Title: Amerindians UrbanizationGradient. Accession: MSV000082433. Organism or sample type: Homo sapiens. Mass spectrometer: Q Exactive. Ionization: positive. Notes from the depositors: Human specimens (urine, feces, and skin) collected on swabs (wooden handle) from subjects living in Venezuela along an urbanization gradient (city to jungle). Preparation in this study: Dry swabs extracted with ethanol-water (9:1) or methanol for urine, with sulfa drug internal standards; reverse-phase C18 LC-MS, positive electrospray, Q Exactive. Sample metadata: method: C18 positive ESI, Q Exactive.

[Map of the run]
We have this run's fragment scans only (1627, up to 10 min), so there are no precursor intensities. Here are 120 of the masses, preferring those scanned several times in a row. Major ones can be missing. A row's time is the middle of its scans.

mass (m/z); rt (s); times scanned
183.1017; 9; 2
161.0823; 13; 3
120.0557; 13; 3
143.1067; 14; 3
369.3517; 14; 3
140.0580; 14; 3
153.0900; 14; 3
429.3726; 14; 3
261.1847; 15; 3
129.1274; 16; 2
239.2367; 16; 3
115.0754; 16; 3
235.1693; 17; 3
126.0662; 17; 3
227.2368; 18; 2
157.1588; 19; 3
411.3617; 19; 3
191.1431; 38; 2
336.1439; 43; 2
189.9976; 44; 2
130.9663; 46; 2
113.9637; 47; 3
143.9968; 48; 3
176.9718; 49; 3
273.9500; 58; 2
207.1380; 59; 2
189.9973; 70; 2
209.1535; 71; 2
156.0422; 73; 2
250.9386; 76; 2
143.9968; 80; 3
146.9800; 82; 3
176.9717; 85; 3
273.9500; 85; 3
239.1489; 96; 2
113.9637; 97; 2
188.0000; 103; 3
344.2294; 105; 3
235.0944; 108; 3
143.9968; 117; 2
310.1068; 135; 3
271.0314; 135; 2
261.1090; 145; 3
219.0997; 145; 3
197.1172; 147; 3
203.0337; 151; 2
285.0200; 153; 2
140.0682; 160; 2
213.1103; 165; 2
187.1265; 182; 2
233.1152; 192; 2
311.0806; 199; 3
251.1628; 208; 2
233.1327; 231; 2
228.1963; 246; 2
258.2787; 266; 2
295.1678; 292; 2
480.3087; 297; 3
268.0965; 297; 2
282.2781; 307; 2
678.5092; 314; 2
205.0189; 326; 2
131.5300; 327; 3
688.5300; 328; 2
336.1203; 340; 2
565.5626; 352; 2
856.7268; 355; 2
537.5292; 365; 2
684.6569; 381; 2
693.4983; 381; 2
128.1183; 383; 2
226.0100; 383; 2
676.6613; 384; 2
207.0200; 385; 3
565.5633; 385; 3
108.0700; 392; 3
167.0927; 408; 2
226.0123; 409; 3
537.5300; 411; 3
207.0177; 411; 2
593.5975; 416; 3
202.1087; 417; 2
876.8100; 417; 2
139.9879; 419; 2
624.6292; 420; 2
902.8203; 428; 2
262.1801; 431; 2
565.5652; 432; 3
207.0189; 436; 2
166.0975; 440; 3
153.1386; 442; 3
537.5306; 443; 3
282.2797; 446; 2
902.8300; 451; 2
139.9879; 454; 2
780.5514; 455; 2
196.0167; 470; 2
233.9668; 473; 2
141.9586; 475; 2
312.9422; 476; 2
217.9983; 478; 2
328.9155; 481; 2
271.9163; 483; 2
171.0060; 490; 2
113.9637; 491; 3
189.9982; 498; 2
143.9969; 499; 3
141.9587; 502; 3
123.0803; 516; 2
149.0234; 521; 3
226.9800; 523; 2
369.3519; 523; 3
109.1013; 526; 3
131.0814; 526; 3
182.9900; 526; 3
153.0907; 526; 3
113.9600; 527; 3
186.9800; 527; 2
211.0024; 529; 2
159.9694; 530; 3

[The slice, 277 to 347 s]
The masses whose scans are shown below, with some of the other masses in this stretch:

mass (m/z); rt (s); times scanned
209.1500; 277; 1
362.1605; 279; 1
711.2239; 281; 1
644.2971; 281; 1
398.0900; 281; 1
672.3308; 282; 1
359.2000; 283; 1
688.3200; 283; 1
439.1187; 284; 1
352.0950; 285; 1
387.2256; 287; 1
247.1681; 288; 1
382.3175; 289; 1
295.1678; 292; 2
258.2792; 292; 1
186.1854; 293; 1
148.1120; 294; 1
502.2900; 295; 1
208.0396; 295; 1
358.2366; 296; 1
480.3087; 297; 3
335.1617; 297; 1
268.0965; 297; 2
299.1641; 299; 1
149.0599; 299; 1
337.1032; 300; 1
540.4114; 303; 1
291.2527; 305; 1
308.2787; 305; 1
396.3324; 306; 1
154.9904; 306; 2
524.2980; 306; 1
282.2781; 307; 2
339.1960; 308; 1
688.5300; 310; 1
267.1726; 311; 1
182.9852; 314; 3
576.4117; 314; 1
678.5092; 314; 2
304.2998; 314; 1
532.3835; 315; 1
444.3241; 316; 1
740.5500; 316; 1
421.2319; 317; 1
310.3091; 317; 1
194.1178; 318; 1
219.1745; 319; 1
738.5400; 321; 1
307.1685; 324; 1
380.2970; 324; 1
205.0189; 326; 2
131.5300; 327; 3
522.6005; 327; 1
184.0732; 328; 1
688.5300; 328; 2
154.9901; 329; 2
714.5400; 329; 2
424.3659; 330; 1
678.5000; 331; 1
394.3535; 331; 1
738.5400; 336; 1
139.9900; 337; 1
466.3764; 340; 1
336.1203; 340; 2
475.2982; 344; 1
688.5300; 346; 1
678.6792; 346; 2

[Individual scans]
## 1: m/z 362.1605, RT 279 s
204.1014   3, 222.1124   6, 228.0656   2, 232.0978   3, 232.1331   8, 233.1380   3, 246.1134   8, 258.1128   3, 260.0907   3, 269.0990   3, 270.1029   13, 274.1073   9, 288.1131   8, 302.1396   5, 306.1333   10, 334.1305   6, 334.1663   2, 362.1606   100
Mass differences fit CO to 334.1663, C2H4 to 334.1305, C2H4O2 to 302.1396.

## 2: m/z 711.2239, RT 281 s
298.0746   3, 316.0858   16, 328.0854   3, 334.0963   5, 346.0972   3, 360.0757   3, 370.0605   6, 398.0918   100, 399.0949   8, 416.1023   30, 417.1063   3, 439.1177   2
Candidate ion formulas, none certain: C31H39N2O17+ 0.12.

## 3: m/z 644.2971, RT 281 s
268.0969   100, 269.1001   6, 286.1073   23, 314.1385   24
Ion formula probably C36H42N3O8+. Another ion of the same compound would help confirm this. (p = 0.87).
Peak assignments: 314.1385 C18H20NO4+; 286.1073 C16H16NO4+; 268.0969 C16H14NO3+

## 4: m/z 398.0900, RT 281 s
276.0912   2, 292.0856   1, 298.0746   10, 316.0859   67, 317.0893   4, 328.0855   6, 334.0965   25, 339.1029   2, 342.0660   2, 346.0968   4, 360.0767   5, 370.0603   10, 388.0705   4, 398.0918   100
Mass differences fit C2H4 to 370.0603. Candidate ion formulas, none certain: C17H20NO8S+ 0.88. Assuming C17H20NO8S+: fragment formulas: 370.0603 C15H16NO8S+, 360.0767 C14H18NO8S+, 328.0855 C14H18NO6S+, 316.0859 C13H18NO6S+, 298.0746 C13H16NO5S+.

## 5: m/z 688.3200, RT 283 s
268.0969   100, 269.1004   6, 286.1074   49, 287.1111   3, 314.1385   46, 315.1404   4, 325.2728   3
Candidate ion formulas, none certain: C36H47N3NaO9+ 0.25.

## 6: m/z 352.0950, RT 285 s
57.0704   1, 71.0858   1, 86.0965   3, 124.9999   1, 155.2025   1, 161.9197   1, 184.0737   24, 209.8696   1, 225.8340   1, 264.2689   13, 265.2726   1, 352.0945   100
Low-mass fragments fit 86.0965 C5H12N+, 57.0704 C4H9+.

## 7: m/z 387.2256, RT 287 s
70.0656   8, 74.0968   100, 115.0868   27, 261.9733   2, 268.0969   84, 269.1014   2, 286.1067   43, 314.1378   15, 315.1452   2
Likely formula C22H30N2O4 ([M+H]+, ion C22H31N2O4+). (p = 0.88).
Peak assignments: 314.1378 C18H20NO4+ loss of C4H11N; 286.1067 C16H16NO4+; 115.0868 C5H11N2O+; 74.0968 C4H12N+; 70.0656 C4H8N+

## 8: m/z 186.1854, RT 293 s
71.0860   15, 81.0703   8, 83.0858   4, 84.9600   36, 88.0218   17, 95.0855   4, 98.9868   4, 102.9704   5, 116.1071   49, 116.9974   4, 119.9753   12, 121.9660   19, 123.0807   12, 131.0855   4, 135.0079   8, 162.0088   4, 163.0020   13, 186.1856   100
Likely formula C11H23NO ([M+H]+, ion C11H24NO+).

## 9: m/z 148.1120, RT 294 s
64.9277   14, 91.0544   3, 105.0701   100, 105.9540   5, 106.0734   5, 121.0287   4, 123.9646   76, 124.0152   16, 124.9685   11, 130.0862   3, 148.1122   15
Composition C10H14N+; not identified further. Much of the strong signal is not assigned to this ion.

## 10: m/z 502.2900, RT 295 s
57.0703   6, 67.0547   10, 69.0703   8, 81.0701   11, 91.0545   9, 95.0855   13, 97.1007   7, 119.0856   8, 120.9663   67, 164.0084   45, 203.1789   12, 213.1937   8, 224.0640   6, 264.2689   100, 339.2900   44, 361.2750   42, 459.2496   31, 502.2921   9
Likely the lipid LPE 18:1 (C23H46NO7P, [M+Na]+). (p = 0.73).
Peak assignments: 502.2921 C23H46NNaO7P+ (precursor); 459.2496 C21H41NaO7P+ loss of C2H5N; 339.2900 C21H39O3+; 264.2689 C18H34N+; 203.1789 C15H23+; 164.0084 C2H8NNaO4P+; 119.0856 C9H11+; 97.1007 C7H13+; 95.0855 C7H11+; 91.0545 C7H7+; 81.0701 C6H9+; 69.0703 C5H9+; 67.0547 C5H7+; 57.0703 C4H9+

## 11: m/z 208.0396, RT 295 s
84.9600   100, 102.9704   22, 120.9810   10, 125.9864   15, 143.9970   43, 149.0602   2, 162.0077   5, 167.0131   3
Reads as calcium adduct ion (CaC7H10N3O2+). (p = 0.80)

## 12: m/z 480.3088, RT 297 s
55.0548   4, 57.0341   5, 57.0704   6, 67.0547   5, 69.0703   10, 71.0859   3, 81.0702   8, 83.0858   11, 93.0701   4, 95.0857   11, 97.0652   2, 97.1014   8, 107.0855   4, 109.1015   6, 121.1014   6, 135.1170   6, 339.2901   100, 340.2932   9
Comes out with scan 10, and together they fit one molecule, C23H46NO7P, as [M+Na]+ there and [M+H]+ here. lysophosphatidylethanolamine; LPE 18:1; C23H46NO7P; [M+H]+. The chain is known only by its carbons and double bonds.
Peak assignments: 339.2901 C21H39O3+; 135.1170 C10H15+; 121.1014 C9H13+; 109.1015 C8H13+; 97.1014 C7H13+; 95.0857 C7H11+; 83.0858 C6H11+; 81.0702 C6H9+; 69.0703 C5H9+; 67.0547 C5H7+; 57.0704 C4H9+; 57.0341 C3H5O+; 55.0548 C4H7+

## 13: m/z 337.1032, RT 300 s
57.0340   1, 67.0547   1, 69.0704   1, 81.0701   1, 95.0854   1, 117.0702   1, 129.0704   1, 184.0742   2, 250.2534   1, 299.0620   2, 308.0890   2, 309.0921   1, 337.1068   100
Low-mass fragments fit 129.0704 C10H9+, 117.0702 C9H9+, 95.0854 C7H11+, 81.0701 C6H9+, 69.0704 C5H9+, 67.0547 C5H7+, 57.0340 C3H5O+.

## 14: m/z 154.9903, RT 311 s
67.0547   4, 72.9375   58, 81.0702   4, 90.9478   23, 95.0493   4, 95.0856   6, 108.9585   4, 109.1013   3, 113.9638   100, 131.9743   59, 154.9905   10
Reads as inorganic or metal-containing ion. (p = 0.80)

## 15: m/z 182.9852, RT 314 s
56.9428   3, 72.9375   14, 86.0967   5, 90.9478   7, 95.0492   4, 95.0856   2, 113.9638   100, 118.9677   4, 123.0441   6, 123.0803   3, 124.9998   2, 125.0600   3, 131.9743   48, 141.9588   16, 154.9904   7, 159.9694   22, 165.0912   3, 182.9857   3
Reads as inorganic or metal-containing ion. (p = 0.80)

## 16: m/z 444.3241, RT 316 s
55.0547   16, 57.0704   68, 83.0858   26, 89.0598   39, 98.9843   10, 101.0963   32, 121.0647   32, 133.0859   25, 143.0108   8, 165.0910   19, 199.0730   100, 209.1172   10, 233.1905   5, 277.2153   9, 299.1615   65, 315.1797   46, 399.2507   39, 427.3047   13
Low-mass fragments fit 101.0963 C6H13O+, 89.0598 C4H9O2+, 83.0858 C6H11+, 57.0704 C4H9+, 55.0547 C4H7+.

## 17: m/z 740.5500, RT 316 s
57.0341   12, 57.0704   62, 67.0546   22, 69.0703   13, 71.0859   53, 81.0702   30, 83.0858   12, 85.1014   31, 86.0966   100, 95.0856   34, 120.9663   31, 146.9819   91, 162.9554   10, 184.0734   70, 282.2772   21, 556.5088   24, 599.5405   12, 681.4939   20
Low-mass fragments fit 95.0856 C7H11+, 86.0966 C5H12N+, 85.1014 C6H13+, 83.0858 C6H11+, 81.0702 C6H9+, 71.0859 C5H11+, 69.0703 C5H9+, 67.0546 C5H7+, 57.0704 C4H9+, 57.0341 C3H5O+.

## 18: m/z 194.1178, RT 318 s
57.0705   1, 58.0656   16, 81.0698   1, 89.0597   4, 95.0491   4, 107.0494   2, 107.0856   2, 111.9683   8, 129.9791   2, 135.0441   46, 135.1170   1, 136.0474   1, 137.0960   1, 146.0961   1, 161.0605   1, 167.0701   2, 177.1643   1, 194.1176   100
[M]+ of C11H16NO2; best candidate, uncertain: (4-carboxyphenyl)methyl-trimethylazanium, C[N+](C)(C)Cc1ccc(C(=O)O)cc1. (p = 0.55).
Peak assignments: 194.1176 C11H16NO2+ (precursor); 135.0441 C8H7O2+ loss of C3H9N; 107.0494 C7H7O+ loss of C4H9NO; 95.0491 C6H7O+ loss of C5H9NO; 58.0656 C3H8N+
Structure candidates for C11H16NO2 [M]+, most likely first: (4-carboxyphenyl)methyl-trimethylazanium, C[N+](C)(C)Cc1ccc(C(=O)O)cc1: 55%; (3-carboxyphenyl)methyl-trimethylazanium, C[N+](C)(C)Cc1cccc(C(=O)O)c1: 6%; other: 39%

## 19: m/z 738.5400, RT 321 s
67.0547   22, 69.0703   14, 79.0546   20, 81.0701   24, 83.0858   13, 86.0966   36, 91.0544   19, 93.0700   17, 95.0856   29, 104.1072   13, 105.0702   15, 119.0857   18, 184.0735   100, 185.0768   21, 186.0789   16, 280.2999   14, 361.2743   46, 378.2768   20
Tentatively the lipid PC O-34:5 (C42H76NO7P, [M+H]+). (p = 0.68).
Peak assignments: 378.2768 C19H41NO4P+; 361.2743 C23H37O3+; 280.2999 C19H38N+; 184.0735 C5H15NO4P+; 119.0857 C9H11+; 105.0702 C8H9+; 104.1072 C5H14NO+; 95.0856 C7H11+; 93.0700 C7H9+; 91.0544 C7H7+; 86.0966 C5H12N+; 83.0858 C6H11+; 81.0701 C6H9+; 79.0546 C6H7+; 69.0703 C5H9+; 67.0547 C5H7+

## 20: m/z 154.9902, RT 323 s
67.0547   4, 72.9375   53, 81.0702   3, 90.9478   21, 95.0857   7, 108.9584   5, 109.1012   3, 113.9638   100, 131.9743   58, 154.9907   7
Reads as inorganic or metal-containing ion. (p = 0.80)

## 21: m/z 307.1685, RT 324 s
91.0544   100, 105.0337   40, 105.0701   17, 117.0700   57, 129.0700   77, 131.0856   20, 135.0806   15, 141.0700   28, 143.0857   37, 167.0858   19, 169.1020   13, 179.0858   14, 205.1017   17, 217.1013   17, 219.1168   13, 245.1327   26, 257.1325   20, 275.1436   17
Likely formula C21H22O2 ([M+H]+, ion C21H23O2+). (p = 0.75).
Peak assignments: 275.1436 C20H19O+ loss of CH4O; 257.1325 C20H17+; 245.1327 C19H17+ loss of C2H6O2; 219.1168 C17H15+ loss of C4H8O2; 217.1013 C17H13+ loss of C4H10O2; 205.1017 C16H13+; 179.0858 C14H11+; 169.1020 C13H13+; 167.0858 C13H11+; 143.0857 C11H11+; 141.0700 C11H9+; 135.0806 C9H11O+; 131.0856 C10H11+; 129.0700 C10H9+; 117.0700 C9H9+; 105.0701 C8H9+; 105.0337 C7H5O+; 91.0544 C7H7+

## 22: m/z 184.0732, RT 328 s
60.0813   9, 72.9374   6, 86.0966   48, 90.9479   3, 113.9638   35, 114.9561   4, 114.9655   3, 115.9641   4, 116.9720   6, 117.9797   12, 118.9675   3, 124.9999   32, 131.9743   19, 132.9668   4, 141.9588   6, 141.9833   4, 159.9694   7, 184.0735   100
Composition C5H15NO4P+; not identified further. Possibly formed in the source.

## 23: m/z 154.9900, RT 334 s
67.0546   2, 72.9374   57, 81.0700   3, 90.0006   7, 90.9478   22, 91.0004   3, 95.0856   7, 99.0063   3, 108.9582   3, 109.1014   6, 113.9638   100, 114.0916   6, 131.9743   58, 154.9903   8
Reads as inorganic or metal-containing ion. (p = 0.80)

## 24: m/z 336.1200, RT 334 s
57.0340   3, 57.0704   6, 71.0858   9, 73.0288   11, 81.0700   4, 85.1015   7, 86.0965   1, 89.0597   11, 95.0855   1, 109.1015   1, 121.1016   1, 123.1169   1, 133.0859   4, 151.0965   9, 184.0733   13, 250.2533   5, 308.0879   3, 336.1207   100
Mass differences fit C2H4 to 308.0879. Low-mass fragments fit 123.1169 C9H15+, 121.1016 C9H13+, 109.1015 C8H13+, 95.0855 C7H11+, 89.0597 C4H9O2+, 86.0965 C5H12N+, 85.1015 C6H13+, 81.0700 C6H9+, 73.0288 C3H5O2+, 71.0858 C5H11+, 57.0704 C4H9+, 57.0340 C3H5O+. Candidate ion formulas, none certain: C15H18N3O6+ 0.09.

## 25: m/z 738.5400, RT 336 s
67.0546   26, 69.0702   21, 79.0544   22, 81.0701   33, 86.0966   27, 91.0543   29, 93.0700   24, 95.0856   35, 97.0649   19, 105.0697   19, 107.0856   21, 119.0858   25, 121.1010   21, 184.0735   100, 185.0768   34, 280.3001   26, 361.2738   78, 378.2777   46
Tentatively the lipid PC O-34:5 (C42H76NO7P, [M+H]+). This scan alone may not settle the call. (p = 0.53).
Peak assignments: 378.2777 C19H41NO4P+; 361.2738 C23H37O3+; 280.3001 C19H38N+; 184.0735 C5H15NO4P+; 121.1010 C9H13+; 119.0858 C9H11+; 107.0856 C8H11+; 105.0697 C8H9+; 97.0649 C6H9O+; 95.0856 C7H11+; 93.0700 C7H9+; 91.0543 C7H7+; 86.0966 C5H12N+; 81.0701 C6H9+; 79.0544 C6H7+; 69.0702 C5H9+; 67.0546 C5H7+

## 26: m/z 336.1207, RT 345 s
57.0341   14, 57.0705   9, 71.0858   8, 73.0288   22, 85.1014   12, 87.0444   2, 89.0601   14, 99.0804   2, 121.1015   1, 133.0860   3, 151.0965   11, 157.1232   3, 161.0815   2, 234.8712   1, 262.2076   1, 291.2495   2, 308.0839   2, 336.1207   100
Likely Coumarin 314, CCOC(=O)c1cc2cc3c4c(c2oc1=O)CCCN4CCC3 (C18H19NO4, [M+Na]+). (p = 0.70).
Peak assignments: 336.1207 C18H19NNaO4+ (precursor); 161.0815 C7H13O4+; 121.1015 C9H13+; 99.0804 C6H11O+; 87.0444 C4H7O2+; 85.1014 C6H13+; 73.0288 C3H5O2+; 71.0858 C5H11+; 57.0705 C4H9+; 57.0341 C3H5O+
Structure candidates for C18H19NO4 [M+Na]+, most likely first: Coumarin 314, CCOC(=O)c1cc2cc3c4c(c2oc1=O)CCCN4CCC3: 70%; other: 30%

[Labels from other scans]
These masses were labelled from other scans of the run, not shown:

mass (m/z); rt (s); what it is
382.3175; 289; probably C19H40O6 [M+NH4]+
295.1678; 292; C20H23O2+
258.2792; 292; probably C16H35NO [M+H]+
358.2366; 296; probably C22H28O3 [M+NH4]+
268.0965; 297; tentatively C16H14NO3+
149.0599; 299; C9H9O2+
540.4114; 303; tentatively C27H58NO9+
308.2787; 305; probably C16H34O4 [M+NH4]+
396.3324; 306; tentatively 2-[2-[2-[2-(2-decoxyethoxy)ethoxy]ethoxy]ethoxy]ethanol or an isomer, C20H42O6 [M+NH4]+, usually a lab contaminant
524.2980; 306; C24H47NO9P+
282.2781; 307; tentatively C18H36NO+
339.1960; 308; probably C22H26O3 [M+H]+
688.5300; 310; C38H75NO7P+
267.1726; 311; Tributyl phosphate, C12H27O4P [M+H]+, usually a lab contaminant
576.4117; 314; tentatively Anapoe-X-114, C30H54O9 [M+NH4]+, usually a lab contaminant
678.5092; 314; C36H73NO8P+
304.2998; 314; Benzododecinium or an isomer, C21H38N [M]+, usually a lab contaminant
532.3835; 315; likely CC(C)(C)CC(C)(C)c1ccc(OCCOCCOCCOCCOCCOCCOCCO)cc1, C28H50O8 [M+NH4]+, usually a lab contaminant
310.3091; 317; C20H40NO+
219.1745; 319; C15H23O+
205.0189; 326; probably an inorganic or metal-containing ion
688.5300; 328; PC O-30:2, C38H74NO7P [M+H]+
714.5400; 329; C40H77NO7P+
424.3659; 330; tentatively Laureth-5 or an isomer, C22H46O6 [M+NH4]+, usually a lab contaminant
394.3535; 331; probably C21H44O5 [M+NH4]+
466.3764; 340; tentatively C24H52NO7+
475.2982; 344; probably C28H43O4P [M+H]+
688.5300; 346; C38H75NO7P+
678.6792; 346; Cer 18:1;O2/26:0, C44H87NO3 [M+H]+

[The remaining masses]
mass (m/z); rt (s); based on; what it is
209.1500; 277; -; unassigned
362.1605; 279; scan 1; unassigned
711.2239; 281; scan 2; unassigned
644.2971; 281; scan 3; tentatively C36H42N3O8+
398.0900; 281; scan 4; unassigned
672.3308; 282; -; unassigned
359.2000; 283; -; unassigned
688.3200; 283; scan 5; unassigned
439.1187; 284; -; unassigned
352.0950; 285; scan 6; unassigned
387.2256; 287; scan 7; probably C22H30N2O4 [M+H]+
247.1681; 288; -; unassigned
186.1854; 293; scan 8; probably C11H23NO [M+H]+
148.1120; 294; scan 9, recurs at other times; probably C10H14N+ (the spectrum may be mixed) (perhaps background, or a peak's tail)
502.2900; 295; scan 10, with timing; probably [M+Na]+ of the molecule that gives 480.3087 (LPE 18:1)
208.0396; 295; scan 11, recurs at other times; probably a calcium adduct ion (perhaps background, or a peak's tail)
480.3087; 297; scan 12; LPE 18:1, C23H46NO7P [M+H]+
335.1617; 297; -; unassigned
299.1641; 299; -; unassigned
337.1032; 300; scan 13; unassigned
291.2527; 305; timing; probably [M+H]+ of the molecule that gives 308.2787 (C16H34O4)
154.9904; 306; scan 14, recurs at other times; probably an inorganic or metal-containing ion (perhaps background, or a peak's tail)
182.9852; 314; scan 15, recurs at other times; probably an inorganic or metal-containing ion (perhaps background, or a peak's tail)
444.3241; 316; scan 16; unassigned
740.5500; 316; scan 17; unassigned
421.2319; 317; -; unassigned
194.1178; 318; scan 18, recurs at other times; tentatively (4-carboxyphenyl)methyl-trimethylazanium, C11H16NO2 [M]+, usually a lab contaminant (perhaps background, or a peak's tail)
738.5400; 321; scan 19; tentatively PC O-34:5, C42H76NO7P [M+H]+
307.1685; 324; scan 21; probably C21H22O2 [M+H]+
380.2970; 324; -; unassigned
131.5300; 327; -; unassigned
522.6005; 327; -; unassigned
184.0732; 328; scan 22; probably C5H15NO4P+
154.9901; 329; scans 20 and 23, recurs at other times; probably an inorganic or metal-containing ion (perhaps background, or a peak's tail)
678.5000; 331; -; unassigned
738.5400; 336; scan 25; tentatively PC O-34:5, C42H76NO7P [M+H]+
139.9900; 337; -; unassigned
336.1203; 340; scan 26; likely Coumarin 314, C18H19NO4 [M+Na]+, usually a lab contaminant

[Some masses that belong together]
- At 297 s, 2 masses probably come from one molecule, LPE 18:1 (C23H46NO7P): 480.3087 [M+H]+ and 502.2900 [M+Na]+.
- At 305 s, 2 masses probably come from one molecule, C16H34O4: 308.2787 [M+NH4]+ and 291.2527 [M+H]+.